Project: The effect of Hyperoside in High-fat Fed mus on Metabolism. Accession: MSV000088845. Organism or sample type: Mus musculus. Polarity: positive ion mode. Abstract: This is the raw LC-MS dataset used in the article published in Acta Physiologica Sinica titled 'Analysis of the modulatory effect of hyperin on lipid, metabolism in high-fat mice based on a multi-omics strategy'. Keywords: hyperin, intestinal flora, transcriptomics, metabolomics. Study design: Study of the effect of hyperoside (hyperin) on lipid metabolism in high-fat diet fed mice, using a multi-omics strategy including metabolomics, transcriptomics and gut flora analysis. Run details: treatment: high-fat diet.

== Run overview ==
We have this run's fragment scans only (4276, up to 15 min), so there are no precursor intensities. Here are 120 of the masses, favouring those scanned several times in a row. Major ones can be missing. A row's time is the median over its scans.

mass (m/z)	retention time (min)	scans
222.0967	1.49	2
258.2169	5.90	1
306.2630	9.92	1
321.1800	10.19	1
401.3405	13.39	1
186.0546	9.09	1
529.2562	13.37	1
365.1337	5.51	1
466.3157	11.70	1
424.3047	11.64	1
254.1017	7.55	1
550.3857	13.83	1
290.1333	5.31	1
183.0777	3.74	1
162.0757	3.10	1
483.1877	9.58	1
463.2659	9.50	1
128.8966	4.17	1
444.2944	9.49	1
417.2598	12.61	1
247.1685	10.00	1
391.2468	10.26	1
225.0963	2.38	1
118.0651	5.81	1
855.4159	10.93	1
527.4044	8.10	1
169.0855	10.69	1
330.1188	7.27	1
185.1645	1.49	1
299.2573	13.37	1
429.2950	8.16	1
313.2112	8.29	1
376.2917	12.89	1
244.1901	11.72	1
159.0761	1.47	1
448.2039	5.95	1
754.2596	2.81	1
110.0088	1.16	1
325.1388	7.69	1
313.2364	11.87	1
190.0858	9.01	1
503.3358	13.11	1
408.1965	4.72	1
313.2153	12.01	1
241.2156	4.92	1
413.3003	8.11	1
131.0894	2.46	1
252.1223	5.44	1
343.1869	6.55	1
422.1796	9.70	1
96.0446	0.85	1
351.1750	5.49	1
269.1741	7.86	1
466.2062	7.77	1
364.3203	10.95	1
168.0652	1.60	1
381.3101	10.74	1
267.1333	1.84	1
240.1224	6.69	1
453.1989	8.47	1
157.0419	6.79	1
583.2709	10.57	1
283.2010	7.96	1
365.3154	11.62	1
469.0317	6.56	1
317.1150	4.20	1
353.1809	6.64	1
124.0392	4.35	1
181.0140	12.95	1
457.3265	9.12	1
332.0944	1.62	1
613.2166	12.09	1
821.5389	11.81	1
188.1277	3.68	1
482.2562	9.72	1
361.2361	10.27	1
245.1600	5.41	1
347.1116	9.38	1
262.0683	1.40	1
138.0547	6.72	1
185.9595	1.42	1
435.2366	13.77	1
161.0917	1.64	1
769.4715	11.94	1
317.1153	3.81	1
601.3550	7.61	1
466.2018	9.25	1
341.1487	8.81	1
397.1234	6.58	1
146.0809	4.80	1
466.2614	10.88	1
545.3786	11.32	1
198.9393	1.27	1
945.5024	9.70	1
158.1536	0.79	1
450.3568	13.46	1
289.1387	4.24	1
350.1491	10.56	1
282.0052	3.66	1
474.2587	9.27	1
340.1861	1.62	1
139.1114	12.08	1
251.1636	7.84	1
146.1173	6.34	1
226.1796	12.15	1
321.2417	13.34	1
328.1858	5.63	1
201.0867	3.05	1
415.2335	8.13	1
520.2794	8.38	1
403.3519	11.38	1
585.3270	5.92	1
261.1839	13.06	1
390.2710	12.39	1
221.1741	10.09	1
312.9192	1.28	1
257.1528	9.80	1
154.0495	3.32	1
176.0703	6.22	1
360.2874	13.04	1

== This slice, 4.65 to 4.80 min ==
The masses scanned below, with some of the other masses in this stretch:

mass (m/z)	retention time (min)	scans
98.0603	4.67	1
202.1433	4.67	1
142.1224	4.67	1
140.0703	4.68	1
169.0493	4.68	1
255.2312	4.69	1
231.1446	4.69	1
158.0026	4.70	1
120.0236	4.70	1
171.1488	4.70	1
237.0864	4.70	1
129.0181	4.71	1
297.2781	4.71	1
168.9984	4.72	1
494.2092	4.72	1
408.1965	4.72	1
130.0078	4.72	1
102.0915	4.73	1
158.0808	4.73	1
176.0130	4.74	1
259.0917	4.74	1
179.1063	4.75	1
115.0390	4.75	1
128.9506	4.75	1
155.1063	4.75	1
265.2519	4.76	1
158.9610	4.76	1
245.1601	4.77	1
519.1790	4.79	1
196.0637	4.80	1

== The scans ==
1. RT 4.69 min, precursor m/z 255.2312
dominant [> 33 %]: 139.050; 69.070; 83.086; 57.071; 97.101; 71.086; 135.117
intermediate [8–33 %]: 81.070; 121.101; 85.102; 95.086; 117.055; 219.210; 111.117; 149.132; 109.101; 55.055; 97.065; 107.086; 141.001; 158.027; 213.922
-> Neutral losses: 2 H2O to 219.210. Composition C16H31O2+; not identified further. (p = 1.00)

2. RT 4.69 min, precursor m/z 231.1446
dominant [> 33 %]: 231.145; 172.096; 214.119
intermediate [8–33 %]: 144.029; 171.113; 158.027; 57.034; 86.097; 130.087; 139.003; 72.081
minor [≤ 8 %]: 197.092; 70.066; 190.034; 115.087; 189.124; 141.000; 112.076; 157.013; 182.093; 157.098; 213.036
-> Likely formula C9H18N4O3 ([M+H]+, ion C9H19N4O3+). (p = 0.93).
Ranked candidates for C9H18N4O3 [M+H]+:
  COC(=O)C(CCCN=C(N)N)NC(C)=O, p=0.14
  not listed, p=0.86

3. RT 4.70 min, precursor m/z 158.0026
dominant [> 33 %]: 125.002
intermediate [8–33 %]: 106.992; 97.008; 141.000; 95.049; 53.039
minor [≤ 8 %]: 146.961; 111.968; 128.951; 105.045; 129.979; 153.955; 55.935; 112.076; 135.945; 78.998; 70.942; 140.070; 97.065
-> Formula: undetermined. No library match.

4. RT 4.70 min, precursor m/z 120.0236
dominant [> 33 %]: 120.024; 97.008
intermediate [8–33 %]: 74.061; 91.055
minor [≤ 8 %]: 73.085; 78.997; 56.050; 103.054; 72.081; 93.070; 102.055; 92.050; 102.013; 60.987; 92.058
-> Formula: undetermined. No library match.

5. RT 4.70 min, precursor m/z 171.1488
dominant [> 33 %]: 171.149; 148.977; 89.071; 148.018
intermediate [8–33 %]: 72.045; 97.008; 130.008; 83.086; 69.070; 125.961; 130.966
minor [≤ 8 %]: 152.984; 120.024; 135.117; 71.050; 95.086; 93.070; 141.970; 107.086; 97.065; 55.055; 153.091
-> Peaks explained: 89.071 C3H9N2O+, 83.086 C6H11+, 72.045 C3H6NO+, 69.070 C5H9+. Tentative composition C9H19N2O+.

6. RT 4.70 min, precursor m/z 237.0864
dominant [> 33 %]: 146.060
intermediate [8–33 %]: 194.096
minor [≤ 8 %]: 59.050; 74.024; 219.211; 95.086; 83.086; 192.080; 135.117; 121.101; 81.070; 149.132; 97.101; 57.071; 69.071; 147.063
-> Composition C11H13N2O4+; not identified further. (p = 0.99).
Ranked candidates for C11H12N2O4 [M+H]+:
  3-(3-hydroxy-2-oxo-2,3-dihydro-1H-indol-3-yl)-alanine, NC(CC1(O)C(=O)Nc2ccccc21)C(=O)O, p=0.17
  O=C(O)C(Cc1c[nH]c2ccc(O)cc12)NO, p=0.06
  Formylkynurenine, NC(CC(=O)c1ccccc1NC=O)C(=O)O, p=0.04
  not listed, p=0.73

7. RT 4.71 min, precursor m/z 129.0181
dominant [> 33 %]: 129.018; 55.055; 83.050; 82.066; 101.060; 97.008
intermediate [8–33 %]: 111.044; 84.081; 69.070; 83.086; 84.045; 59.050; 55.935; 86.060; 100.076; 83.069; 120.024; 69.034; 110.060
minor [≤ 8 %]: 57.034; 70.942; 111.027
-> Formula: undetermined. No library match.

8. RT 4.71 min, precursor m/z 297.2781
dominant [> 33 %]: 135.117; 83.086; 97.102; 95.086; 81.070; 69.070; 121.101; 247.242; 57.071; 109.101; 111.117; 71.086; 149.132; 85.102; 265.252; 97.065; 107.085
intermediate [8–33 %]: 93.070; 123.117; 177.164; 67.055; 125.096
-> Neutral losses: CH4O to 265.252. Assigned product ions: 135.117 C10H15+, 83.086 C6H11+. A weak lead: FA 18:1 methyl ester, C19H36O2, [M+H]+. (p = 0.64)

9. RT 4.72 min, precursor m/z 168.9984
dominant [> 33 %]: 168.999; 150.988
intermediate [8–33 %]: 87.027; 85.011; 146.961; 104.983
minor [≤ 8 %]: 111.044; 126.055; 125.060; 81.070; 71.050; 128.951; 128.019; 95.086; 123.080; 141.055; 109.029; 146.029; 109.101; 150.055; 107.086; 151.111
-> Neutral losses: H2O to 150.988, CH2O2 + H2O to 104.983. Assigned product ions: 150.988 C4H7O2S2+, 104.983 C3H5S2+, 87.027 C4H7S+, 85.011 C4H5S+. Likely formula C4H8O3S2 ([M+H]+, ion C4H9O3S2+). (p = 0.78).
Ranked candidates for C4H8O3S2 [M+H]+:
  O=S1(=O)CCC(O)CS1 (in silico), p=0.10
  2,2-dioxodithian-4-ol, O=S1(=O)CC(O)CCS1, p=0.06
  1,1-dioxo-4-sulfanylthiolan-3-ol, O=S1(=O)CC(O)C(S)C1, p=0.03
  not listed, p=0.81

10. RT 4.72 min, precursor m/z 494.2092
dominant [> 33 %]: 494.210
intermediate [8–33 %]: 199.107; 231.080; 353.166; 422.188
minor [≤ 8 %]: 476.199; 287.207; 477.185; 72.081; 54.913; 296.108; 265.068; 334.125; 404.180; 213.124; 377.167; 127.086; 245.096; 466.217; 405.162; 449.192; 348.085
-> Neutral losses: NH3 to 477.185, H2O to 476.199. Low-mass fragments fit 127.086 C6H11N2O+. Formula: undetermined. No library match.

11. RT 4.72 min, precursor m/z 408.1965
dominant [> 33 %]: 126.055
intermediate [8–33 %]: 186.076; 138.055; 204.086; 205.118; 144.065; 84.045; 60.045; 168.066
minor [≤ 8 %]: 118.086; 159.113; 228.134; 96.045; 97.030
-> Likely formula C16H29N3O9 ([M+H]+, ion C16H30N3O9+). (p = 0.99).
Ranked candidates for C16H29N3O9 [M+H]+:
  CC(=O)NC1C(OCC(N)C(=O)NC(C(=O)O)C(C)C)OC(CO)C(O)C1O (in silico), p=0.20
  not listed, p=0.80

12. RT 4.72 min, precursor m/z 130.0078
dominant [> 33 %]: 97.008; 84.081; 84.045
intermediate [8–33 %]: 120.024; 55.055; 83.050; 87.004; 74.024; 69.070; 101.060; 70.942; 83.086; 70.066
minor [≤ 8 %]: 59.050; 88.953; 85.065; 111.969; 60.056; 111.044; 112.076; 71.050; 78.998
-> Formula: undetermined. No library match.

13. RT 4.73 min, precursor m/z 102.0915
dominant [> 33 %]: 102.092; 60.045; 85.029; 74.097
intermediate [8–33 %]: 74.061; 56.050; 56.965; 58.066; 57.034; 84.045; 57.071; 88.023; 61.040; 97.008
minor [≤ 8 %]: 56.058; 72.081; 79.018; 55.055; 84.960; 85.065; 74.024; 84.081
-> Neutral losses: CO to 74.097, C2H4 to 74.061, C3H6 to 60.045, C2H6O to 56.050. Assigned product ions: 74.097 C4H12N+, 74.061 C3H8NO+, 60.045 C2H6NO+. Tentative composition C5H12NO+. (p = 0.87)

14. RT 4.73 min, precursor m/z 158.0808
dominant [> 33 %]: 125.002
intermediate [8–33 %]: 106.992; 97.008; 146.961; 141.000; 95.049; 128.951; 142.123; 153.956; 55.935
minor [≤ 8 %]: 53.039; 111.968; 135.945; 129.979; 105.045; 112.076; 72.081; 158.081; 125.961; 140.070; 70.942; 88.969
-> Tentative composition C7H12NO3+. Much of the strong signal is not assigned to this ion.

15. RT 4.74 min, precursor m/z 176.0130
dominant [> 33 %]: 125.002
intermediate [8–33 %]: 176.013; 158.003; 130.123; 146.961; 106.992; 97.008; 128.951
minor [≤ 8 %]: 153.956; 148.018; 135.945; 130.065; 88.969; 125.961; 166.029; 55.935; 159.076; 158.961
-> Neutral losses: H2O to 158.003. Formula: undetermined. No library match.

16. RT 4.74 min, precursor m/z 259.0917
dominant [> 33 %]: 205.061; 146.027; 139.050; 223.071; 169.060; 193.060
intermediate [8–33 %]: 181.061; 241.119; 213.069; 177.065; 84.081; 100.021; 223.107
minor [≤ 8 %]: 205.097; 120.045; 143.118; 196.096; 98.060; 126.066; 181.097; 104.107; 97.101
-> Assigned product ions: 223.071 C10H11N2O4+, 205.061 C10H9N2O3+, 193.060 C9H9N2O3+, 181.061 C8H9N2O3+, 169.060 C7H9N2O3+, 139.050 C6H7N2O2+. Likely formula C10H14N2O6 ([M+H]+, ion C10H15N2O6+). (p = 1.00).
Ranked candidates for C10H14N2O6 [M+H]+:
  1-Methylpseudouridine, Cn1cc(C2OC(CO)C(O)C2O)c(=O)[nH]c1=O, p=0.18
  Cn1c(=O)[nH]cc(C2OC(CO)C(O)C2O)c1=O, p=0.14
  not listed, p=0.68

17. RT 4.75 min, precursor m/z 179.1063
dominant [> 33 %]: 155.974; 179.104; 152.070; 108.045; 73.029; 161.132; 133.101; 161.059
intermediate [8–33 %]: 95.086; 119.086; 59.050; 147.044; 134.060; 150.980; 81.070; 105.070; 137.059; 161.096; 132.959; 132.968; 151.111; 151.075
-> Neutral losses: H2O to 161.096, C3H6 to 137.059, CH2O2 to 133.101, C2H4O2 to 119.086. Low-mass fragments fit 133.101 C10H13+, 119.086 C9H11+, 108.045 C6H6NO+, 95.086 C7H11+, 73.029 C3H5O2+. Formula: undetermined. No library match.

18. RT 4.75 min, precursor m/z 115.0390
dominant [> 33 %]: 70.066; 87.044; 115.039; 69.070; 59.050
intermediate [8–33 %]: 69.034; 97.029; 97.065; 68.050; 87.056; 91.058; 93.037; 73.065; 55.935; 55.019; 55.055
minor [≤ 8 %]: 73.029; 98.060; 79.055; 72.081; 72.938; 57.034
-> Neutral losses: H2O to 97.029, CO to 87.044, CH2O2 to 69.034. Low-mass fragments fit 97.029 C5H5O2+, 87.044 C4H7O2+. Formula: undetermined. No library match.

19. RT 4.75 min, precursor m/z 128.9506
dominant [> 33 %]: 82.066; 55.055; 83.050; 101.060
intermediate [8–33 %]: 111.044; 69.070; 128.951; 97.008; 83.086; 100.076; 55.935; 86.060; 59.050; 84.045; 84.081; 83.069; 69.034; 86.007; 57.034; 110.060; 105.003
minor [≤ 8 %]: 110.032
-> Formula: undetermined. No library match.

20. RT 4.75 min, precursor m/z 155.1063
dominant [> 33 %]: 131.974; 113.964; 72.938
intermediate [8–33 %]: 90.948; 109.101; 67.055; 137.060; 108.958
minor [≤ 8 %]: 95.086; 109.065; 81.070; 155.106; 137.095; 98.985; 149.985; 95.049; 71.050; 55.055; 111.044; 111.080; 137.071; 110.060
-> Neutral losses: CH2O2 to 109.101. Likely formula C9H14O2 ([M+H]+, ion C9H15O2+). Much of the strong signal is not assigned to this ion.

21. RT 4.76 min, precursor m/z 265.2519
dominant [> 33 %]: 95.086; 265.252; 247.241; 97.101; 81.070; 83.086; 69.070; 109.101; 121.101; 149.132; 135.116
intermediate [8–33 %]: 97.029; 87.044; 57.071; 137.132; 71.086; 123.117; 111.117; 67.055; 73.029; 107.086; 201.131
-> Composition C18H33O+; not identified further. (p = 1.00) Likely class: Fatty Acyls.

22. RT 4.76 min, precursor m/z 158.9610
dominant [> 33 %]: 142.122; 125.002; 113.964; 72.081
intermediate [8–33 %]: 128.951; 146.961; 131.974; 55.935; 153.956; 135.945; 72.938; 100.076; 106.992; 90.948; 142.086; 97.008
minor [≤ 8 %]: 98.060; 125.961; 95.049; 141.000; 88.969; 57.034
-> Likely inorganic or metal-containing ion. (p = 0.80)

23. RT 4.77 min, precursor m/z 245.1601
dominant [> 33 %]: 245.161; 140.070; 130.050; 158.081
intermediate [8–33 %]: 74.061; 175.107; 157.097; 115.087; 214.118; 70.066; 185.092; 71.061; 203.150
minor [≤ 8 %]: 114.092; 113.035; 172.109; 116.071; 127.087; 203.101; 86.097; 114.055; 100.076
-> Neutral losses: CH5N to 214.118, C2H2O to 203.150. Tentative composition C10H21N4O3+. This spectrum alone may not be enough to confirm it. (p = 0.76)

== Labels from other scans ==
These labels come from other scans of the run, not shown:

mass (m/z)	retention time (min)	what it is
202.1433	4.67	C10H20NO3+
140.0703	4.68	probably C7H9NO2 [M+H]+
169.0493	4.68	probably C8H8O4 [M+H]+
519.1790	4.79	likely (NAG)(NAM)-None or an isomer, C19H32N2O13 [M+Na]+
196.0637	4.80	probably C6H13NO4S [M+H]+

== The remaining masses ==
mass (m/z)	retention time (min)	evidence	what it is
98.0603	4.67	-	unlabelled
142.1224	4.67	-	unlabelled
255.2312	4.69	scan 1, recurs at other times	C16H31O2+ (perhaps background, or a peak's tail)
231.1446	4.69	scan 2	probably C9H18N4O3 [M+H]+
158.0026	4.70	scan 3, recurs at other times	unlabelled (perhaps background, or a peak's tail)
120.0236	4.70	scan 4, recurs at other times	unlabelled (perhaps background, or a peak's tail)
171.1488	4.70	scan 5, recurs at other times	tentatively C9H19N2O+ (perhaps background, or a peak's tail)
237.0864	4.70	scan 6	C11H13N2O4+
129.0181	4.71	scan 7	unlabelled
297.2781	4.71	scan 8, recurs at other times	tentatively FA 18:1 methyl ester, C19H36O2 [M+H]+ (perhaps background, or a peak's tail)
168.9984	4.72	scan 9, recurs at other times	probably C4H8O3S2 [M+H]+ (perhaps background, or a peak's tail)
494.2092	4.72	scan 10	unlabelled
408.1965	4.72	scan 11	probably C16H29N3O9 [M+H]+
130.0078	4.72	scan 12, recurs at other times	unlabelled (perhaps background, or a peak's tail)
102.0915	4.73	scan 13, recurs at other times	tentatively C5H12NO+ (perhaps background, or a peak's tail)
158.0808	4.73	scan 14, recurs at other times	tentatively C7H12NO3+ (the spectrum may be mixed) (perhaps background, or a peak's tail)
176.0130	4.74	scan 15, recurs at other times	unlabelled (perhaps background, or a peak's tail)
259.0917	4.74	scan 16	probably C10H14N2O6 [M+H]+
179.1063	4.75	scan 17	unlabelled
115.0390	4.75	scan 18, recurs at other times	unlabelled (perhaps background, or a peak's tail)
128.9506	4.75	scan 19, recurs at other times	unlabelled (perhaps background, or a peak's tail)
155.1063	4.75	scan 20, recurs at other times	probably C9H14O2 [M+H]+ (the spectrum may be mixed) (perhaps background, or a peak's tail)
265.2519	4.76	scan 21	C18H33O+
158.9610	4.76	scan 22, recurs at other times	probably an inorganic or metal-containing ion (perhaps background, or a peak's tail)
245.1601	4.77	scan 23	tentatively C10H21N4O3+